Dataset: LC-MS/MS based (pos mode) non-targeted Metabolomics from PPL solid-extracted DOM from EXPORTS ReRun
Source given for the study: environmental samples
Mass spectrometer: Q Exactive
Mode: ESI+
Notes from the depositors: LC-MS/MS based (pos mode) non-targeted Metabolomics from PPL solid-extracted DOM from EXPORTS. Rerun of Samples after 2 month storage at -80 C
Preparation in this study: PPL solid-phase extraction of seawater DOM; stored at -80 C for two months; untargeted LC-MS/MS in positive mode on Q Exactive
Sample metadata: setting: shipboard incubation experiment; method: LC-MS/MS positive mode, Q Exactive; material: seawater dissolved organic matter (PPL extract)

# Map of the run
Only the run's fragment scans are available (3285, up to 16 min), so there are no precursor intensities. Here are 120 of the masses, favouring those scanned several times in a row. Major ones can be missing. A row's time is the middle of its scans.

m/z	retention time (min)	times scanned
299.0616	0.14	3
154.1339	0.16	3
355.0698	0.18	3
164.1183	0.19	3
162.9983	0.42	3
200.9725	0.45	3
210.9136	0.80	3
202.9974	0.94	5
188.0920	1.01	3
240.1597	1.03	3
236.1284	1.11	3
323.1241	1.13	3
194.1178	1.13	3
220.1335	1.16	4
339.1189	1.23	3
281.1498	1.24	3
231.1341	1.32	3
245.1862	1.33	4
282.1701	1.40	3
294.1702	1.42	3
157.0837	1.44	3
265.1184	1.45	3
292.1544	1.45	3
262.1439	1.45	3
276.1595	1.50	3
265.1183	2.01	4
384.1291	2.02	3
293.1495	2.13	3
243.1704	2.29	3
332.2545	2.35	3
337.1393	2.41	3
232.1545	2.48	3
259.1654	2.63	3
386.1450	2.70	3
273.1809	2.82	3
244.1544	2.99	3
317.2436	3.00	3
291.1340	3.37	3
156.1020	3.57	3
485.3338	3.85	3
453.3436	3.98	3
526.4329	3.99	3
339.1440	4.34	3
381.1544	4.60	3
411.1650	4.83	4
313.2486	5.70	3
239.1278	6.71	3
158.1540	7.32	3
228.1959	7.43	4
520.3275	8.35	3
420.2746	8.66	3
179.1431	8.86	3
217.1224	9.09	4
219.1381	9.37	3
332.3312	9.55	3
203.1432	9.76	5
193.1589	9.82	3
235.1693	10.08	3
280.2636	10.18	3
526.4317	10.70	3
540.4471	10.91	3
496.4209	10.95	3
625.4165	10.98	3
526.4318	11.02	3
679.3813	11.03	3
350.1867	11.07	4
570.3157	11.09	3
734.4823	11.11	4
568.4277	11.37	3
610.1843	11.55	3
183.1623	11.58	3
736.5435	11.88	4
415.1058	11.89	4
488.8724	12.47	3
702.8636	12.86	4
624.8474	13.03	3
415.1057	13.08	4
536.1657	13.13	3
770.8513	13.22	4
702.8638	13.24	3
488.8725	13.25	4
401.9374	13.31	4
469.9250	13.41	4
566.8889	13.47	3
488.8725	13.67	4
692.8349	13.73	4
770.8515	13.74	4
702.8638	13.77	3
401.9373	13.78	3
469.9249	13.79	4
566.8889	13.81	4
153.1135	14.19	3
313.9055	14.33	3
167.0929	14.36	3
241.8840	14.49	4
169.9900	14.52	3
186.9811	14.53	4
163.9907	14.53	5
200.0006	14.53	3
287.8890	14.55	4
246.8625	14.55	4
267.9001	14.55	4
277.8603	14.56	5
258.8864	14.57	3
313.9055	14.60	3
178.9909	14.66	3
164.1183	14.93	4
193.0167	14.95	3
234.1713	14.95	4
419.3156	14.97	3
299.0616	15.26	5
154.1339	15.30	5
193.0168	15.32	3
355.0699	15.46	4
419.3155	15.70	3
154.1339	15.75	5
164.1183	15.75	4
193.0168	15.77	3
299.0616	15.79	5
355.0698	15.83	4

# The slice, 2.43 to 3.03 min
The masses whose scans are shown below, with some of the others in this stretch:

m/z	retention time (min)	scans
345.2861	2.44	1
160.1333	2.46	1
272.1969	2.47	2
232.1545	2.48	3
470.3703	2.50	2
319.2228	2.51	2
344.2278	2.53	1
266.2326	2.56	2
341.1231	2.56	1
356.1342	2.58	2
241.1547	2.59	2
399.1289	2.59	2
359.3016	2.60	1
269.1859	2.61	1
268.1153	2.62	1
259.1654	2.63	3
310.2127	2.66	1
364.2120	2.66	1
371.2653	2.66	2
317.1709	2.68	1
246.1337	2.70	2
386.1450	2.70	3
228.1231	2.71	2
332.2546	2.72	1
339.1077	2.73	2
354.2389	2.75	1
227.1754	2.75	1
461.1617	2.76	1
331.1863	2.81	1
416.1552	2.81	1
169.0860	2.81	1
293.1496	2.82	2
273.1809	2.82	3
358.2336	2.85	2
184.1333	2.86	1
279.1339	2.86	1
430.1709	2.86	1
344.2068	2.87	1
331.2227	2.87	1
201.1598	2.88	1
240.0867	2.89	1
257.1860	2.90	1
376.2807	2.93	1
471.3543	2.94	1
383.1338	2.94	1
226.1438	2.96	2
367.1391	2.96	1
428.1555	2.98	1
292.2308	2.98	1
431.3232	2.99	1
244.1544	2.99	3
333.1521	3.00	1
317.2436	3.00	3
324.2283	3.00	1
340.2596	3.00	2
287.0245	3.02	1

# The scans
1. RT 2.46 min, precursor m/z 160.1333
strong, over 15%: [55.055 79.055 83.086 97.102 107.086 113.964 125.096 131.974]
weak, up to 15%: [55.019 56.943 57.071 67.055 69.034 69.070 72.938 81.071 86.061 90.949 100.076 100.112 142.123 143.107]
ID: Composition C8H18NO2+; not identified further.
Assigned peaks:
55.019: C3H3O+
55.055: C4H7+
57.071: C4H9+
67.055: C5H7+
69.034: C4H5O+
69.070: C5H9+
79.055: C6H7+
81.071: C6H9+
83.086: C6H11+
86.061: C4H8NO+
97.102: C7H13+
100.076: C5H10NO+
100.112: C6H14N+
107.086: C8H11+
125.096: C8H13O+
142.123: C8H16NO+
143.107: C8H15O2+

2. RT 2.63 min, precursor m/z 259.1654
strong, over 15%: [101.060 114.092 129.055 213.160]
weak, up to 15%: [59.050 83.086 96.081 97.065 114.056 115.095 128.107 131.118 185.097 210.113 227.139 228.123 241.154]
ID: Composition C12H23N2O4+; not identified further.
Assigned peaks:
59.050: C3H7O+
83.086: C6H11+
96.081: C6H10N+
97.065: C6H9O+
101.060: C5H9O2+
114.056: C5H8NO2+
114.092: C6H12NO+
128.107: C7H14NO+
129.055: C6H9O3+
131.118: C6H15N2O+
210.113: C11H16NO3+
213.160: C11H21N2O2+
227.139: C11H19N2O3+
228.123: C11H18NO4+

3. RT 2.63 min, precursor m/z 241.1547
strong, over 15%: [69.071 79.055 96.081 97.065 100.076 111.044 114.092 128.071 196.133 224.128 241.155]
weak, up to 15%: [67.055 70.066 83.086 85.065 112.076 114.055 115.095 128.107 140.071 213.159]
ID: Composition C12H21N2O3+; not identified further.
Assigned peaks:
67.055: C5H7+
69.071: C5H9+
70.066: C4H8N+
79.055: C6H7+
83.086: C6H11+
85.065: C5H9O+
96.081: C6H10N+
97.065: C6H9O+
100.076: C5H10NO+
111.044: C6H7O2+
112.076: C6H10NO+
114.055: C5H8NO2+
114.092: C6H12NO+
128.071: C6H10NO2+
128.107: C7H14NO+
140.071: C7H10NO2+
196.133: C11H18NO2+
224.128: C12H18NO3+
241.155: C12H21N2O3+ precursor

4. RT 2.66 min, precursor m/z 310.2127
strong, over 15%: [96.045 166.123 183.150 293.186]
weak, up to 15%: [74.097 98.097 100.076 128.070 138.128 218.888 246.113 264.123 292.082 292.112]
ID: Composition C16H28N3O3+; not identified further.
Assigned peaks:
74.097: C4H12N+
96.045: C5H6NO+
98.097: C6H12N+
100.076: C5H10NO+
128.070: C6H10NO2+
138.128: C9H16N+
166.123: C10H16NO+
183.150: C10H19N2O+
293.186: C16H25N2O3+

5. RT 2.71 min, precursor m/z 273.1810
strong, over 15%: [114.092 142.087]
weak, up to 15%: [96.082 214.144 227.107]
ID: Likely formula C13H24N2O4 ([M+H]+, ion C13H25N2O4+).
Candidates for C13H24N2O4 [M+H]+, with the chance of each:
CNC(=O)CCCCC(=O)NCCCCCC(=O)O (in silico), p=0.15
not listed, p=0.85
Assigned peaks:
96.082: C6H10N+
114.092: C6H12NO+
142.087: C7H12NO2+
214.144: C11H20NO3+

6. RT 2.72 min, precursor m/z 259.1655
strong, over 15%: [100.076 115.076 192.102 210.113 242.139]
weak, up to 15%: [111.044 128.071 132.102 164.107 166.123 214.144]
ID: Composition C12H23N2O4+; not identified further.
Assigned peaks:
100.076: C5H10NO+
111.044: C6H7O2+
115.076: C6H11O2+
128.071: C6H10NO2+
132.102: C6H14NO2+
164.107: C10H14NO+
166.123: C10H16NO+
192.102: C11H14NO2+
210.113: C11H16NO3+
214.144: C11H20NO3+
242.139: C12H20NO4+

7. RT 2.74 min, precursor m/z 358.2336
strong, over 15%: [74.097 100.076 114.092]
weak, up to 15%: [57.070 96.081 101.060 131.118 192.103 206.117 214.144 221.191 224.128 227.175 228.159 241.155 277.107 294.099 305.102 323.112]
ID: Likely formula C17H31N3O5 ([M+H]+, ion C17H32N3O5+).
Assigned peaks:
57.070: C4H9+
74.097: C4H12N+
96.081: C6H10N+
100.076: C5H10NO+
101.060: C5H9O2+
114.092: C6H12NO+
131.118: C6H15N2O+
192.103: C11H14NO2+
214.144: C11H20NO3+
221.191: C15H25O+
224.128: C12H18NO3+
228.159: C12H22NO3+
241.155: C12H21N2O3+

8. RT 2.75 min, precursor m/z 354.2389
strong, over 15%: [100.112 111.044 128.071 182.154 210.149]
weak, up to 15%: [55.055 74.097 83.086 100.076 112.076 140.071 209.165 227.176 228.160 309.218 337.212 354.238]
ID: Composition C18H32N3O4+; not identified further.
Assigned peaks:
55.055: C4H7+
74.097: C4H12N+
83.086: C6H11+
100.076: C5H10NO+
100.112: C6H14N+
111.044: C6H7O2+
112.076: C6H10NO+
128.071: C6H10NO2+
140.071: C7H10NO2+
182.154: C11H20NO+
209.165: C12H21N2O+
210.149: C12H20NO2+
227.176: C12H23N2O2+
228.160: C12H22NO3+
309.218: C17H29N2O3+
354.238: C18H32N3O4+ precursor

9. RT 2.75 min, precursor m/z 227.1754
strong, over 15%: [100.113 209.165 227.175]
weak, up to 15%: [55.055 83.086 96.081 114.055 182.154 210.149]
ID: Composition C12H23N2O2+; not identified further. Possibly formed in the source.
Assigned peaks:
55.055: C4H7+
83.086: C6H11+
96.081: C6H10N+
100.113: C6H14N+
114.055: C5H8NO2+
182.154: C11H20NO+
209.165: C12H21N2O+
210.149: C12H20NO2+
227.175: C12H23N2O2+ precursor

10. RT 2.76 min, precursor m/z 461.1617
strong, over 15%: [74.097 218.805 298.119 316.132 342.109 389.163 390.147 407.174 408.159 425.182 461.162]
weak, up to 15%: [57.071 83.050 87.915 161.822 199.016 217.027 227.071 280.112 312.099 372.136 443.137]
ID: Fragments with one fitting formula: 83.050 C5H7O+, 74.097 C4H12N+.

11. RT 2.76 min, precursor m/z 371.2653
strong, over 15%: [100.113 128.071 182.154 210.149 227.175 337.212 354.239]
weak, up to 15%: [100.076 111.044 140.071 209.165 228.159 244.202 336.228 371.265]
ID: Composition C18H35N4O4+; not identified further.
Assigned peaks:
100.076: C5H10NO+
100.113: C6H14N+
111.044: C6H7O2+
128.071: C6H10NO2+
140.071: C7H10NO2+
182.154: C11H20NO+
209.165: C12H21N2O+
210.149: C12H20NO2+
227.175: C12H23N2O2+
228.159: C12H22NO3+
244.202: C12H26N3O2+
354.239: C18H32N3O4+
371.265: C18H35N4O4+ precursor

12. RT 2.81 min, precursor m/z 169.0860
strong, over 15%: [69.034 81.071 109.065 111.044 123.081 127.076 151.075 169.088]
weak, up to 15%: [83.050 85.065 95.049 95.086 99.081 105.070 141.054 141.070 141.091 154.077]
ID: Composition C9H13O3+; not identified further.
Candidates for C9H12O3 [M+H]+, with the chance of each:
3-methyl-2-(3-oxobutyl)-2H-furan-5-one, CC(=O)CCC1OC(=O)C=C1C, p=0.18
Epoxyoxophorone, CC1(C)CC(=O)C2OC2(C)C1=O, p=0.04
2-(3-oxobutyl)cyclopentane-1,3-dione, CC(=O)CCC1C(=O)CCC1=O, p=0.03
CC(=O)CCC1=C(C)COC1=O (in silico), p=0.03
not listed, p=0.72
Assigned peaks:
69.034: C4H5O+
81.071: C6H9+
83.050: C5H7O+
85.065: C5H9O+
95.049: C6H7O+
95.086: C7H11+
99.081: C6H11O+
105.070: C8H9+
109.065: C7H9O+
111.044: C6H7O2+
123.081: C8H11O+
127.076: C7H11O2+
141.054: C7H9O3+
141.091: C8H13O2+
151.075: C9H11O2+
169.088: C9H13O3+ precursor

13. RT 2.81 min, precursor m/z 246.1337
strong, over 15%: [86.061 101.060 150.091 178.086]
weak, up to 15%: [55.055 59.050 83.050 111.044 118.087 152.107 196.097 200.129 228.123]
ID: Likely formula C11H19NO5 ([M+H]+, ion C11H20NO5+). Likely class: Carboxylic acids and derivatives.
Candidates for C11H19NO5 [M+H]+, with the chance of each:
6-[(4-methoxy-4-oxobutyl)amino]-6-oxohexanoic acid, COC(=O)CCCNC(=O)CCCCC(=O)O, p=0.17
not listed, p=0.83
Assigned peaks:
55.055: C4H7+
59.050: C3H7O+
83.050: C5H7O+
86.061: C4H8NO+
101.060: C5H9O2+
111.044: C6H7O2+
118.087: C5H12NO2+
150.091: C9H12NO+
152.107: C9H14NO+
178.086: C10H12NO2+
196.097: C10H14NO3+
200.129: C10H18NO3+
228.123: C11H18NO4+

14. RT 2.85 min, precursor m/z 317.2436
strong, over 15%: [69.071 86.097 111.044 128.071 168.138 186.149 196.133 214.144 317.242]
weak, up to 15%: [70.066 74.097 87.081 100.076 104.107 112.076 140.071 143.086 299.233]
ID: Likely formula C16H32N2O4 ([M+H]+, ion C16H33N2O4+). Likely class: Fatty Acyls.
Candidates for C16H32N2O4 [M+H]+, with the chance of each:
O=C(CCCCC(=O)NCCCCCO)NCCCCCO (in silico), p=0.15
not listed, p=0.85
Assigned peaks:
69.071: C5H9+
70.066: C4H8N+
74.097: C4H12N+
86.097: C5H12N+
87.081: C5H11O+
100.076: C5H10NO+
104.107: C5H14NO+
111.044: C6H7O2+
112.076: C6H10NO+
128.071: C6H10NO2+
140.071: C7H10NO2+
143.086: C11H11+
168.138: C10H18NO+
186.149: C10H20NO2+
214.144: C11H20NO3+
317.242: C16H33N2O4+ precursor

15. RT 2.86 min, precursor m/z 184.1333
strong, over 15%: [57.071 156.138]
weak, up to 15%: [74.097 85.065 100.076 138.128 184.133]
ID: Composition C10H18NO2+; not identified further.
Assigned peaks:
57.071: C4H9+
74.097: C4H12N+
85.065: C5H9O+
100.076: C5H10NO+
138.128: C9H16N+
156.138: C9H18NO+
184.133: C10H18NO2+ precursor

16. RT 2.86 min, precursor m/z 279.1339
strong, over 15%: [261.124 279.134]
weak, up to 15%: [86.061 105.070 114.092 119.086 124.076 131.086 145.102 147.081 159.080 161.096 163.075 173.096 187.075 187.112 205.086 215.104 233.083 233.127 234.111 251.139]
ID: Likely formula C14H18N2O4 ([M+H]+, ion C14H19N2O4+).
Assigned peaks:
86.061: C4H8NO+
105.070: C8H9+
114.092: C6H12NO+
119.086: C9H11+
124.076: C7H10NO+
131.086: C10H11+
145.102: C11H13+
147.081: C10H11O+
159.080: C11H11O+
161.096: C11H13O+
163.075: C10H11O2+
173.096: C12H13O+
187.075: C12H11O2+
187.112: C13H15O+
205.086: C12H13O3+
261.124: C14H17N2O3+
279.134: C14H19N2O4+ precursor

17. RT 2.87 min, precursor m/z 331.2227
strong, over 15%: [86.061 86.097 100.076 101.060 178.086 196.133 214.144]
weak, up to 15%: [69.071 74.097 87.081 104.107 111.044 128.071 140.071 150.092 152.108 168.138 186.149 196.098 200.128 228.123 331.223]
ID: Likely formula C16H30N2O5 ([M+H]+, ion C16H31N2O5+).
Assigned peaks:
69.071: C5H9+
74.097: C4H12N+
86.061: C4H8NO+
86.097: C5H12N+
87.081: C5H11O+
100.076: C5H10NO+
101.060: C5H9O2+
104.107: C5H14NO+
111.044: C6H7O2+
128.071: C6H10NO2+
140.071: C7H10NO2+
150.092: C9H12NO+
152.108: C9H14NO+
168.138: C10H18NO+
178.086: C10H12NO2+
186.149: C10H20NO2+
196.133: C11H18NO2+
200.128: C10H18NO3+
214.144: C11H20NO3+
228.123: C11H18NO4+
331.223: C16H31N2O5+ precursor

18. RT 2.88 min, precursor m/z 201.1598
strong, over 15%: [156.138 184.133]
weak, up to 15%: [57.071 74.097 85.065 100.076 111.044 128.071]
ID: Composition C10H21N2O2+; not identified further.
Assigned peaks:
57.071: C4H9+
74.097: C4H12N+
85.065: C5H9O+
100.076: C5H10NO+
128.071: C6H10NO2+
156.138: C9H18NO+
184.133: C10H18NO2+

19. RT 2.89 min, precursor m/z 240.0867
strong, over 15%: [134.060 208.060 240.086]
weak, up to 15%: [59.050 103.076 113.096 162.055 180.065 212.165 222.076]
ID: Likely formula C11H13NO5 ([M+H]+, ion C11H14NO5+).
Assigned peaks:
59.050: C3H7O+
103.076: C5H11O2+
134.060: C8H8NO+
162.055: C9H8NO2+
180.065: C9H10NO3+
208.060: C10H10NO4+
222.076: C11H12NO4+
240.086: C11H14NO5+ precursor

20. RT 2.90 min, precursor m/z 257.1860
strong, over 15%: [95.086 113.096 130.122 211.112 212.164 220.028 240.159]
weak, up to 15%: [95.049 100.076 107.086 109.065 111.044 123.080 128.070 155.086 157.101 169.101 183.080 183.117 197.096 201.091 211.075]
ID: Likely formula C13H24N2O3 ([M+H]+, ion C13H25N2O3+).
Candidates for C13H24N2O3 [M+H]+, with the chance of each:
N'-(6-oxoheptyl)hexanediamide, CC(=O)CCCCCNC(=O)CCCCC(N)=O, p=0.29
not listed, p=0.71
Assigned peaks:
95.049: C6H7O+
95.086: C7H11+
100.076: C5H10NO+
107.086: C8H11+
109.065: C7H9O+
111.044: C6H7O2+
113.096: C7H13O+
123.080: C8H11O+
128.070: C6H10NO2+
130.122: C7H16NO+
157.101: C12H13+
212.164: C12H22NO2+
240.159: C13H22NO3+

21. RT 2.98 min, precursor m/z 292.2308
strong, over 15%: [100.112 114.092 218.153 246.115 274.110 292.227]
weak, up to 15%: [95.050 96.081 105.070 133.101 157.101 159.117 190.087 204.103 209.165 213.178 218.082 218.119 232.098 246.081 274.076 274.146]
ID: Fragments with one fitting formula: 100.112 C6H14N+.

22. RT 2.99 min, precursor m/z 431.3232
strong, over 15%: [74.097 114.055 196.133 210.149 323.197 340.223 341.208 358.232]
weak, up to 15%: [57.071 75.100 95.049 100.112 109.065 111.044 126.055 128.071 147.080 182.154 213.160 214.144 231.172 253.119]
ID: Ranked ion formulas (unconfirmed): C21H43N4O5+ 0.12. Fragments with one fitting formula: 147.080 C10H11O+, 128.071 C6H10NO2+, 126.055 C6H8NO2+, 114.055 C5H8NO2+, 111.044 C6H7O2+, 109.065 C7H9O+, 100.112 C6H14N+, 95.049 C6H7O+, 74.097 C4H12N+.

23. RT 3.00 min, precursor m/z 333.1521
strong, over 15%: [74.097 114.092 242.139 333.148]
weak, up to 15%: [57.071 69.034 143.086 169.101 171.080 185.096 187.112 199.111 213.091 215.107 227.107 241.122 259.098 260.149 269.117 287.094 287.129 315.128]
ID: Fragments with one fitting formula: 143.086 C11H11+, 114.092 C6H12NO+.

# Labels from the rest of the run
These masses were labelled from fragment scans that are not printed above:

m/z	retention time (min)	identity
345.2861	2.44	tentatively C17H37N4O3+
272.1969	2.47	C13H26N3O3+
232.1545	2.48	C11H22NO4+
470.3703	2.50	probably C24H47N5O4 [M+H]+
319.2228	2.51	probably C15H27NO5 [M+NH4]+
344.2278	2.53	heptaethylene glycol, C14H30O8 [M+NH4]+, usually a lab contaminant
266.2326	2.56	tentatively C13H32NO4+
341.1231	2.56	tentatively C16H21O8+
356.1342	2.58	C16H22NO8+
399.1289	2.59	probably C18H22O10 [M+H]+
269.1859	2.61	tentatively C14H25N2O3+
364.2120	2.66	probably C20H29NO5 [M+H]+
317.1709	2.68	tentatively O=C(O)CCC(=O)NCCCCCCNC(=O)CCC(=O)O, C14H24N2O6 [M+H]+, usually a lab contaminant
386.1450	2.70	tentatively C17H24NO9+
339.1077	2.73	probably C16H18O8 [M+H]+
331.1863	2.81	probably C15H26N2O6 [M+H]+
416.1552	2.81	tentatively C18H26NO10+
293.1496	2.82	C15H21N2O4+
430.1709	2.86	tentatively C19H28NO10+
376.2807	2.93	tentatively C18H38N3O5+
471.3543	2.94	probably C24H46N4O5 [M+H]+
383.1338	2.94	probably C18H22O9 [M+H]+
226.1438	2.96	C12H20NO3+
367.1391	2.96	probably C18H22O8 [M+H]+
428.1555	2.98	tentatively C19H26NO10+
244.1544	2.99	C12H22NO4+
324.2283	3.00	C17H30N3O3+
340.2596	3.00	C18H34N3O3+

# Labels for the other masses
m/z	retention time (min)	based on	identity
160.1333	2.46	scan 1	C8H18NO2+
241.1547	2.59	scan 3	C12H21N2O3+
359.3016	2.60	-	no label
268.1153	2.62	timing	probably [M+Na]+ of the molecule that gives 246.1337 (C11H19NO5)
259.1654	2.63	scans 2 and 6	C12H23N2O4+
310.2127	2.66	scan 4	C16H28N3O3+
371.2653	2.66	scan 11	C18H35N4O4+
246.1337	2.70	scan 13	probably C11H19NO5 [M+H]+
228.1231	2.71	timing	probably [M+H-H2O]+ of the molecule that gives 246.1337 (C11H19NO5)
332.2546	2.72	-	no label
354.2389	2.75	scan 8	C18H32N3O4+
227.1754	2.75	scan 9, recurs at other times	C12H23N2O2+ (perhaps background, or a peak's tail)
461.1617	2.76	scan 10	no label
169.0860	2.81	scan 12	C9H13O3+
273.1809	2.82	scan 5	probably C13H24N2O4 [M+H]+
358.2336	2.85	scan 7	probably C17H31N3O5 [M+H]+
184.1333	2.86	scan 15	C10H18NO2+
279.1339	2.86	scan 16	probably C14H18N2O4 [M+H]+
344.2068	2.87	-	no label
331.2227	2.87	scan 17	probably C16H30N2O5 [M+H]+
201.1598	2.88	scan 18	C10H21N2O2+
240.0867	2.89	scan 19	probably C11H13NO5 [M+H]+
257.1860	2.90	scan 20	probably C13H24N2O3 [M+H]+
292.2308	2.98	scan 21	no label
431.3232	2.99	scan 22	no label
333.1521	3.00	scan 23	no label
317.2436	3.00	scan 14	probably C16H32N2O4 [M+H]+
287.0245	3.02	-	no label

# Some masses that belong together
- At 2.70 min, 3 masses probably come from one molecule, C11H19NO5: 246.1337 [M+H]+, 268.1153 [M+Na]+ and 228.1231 [M+H-H2O]+.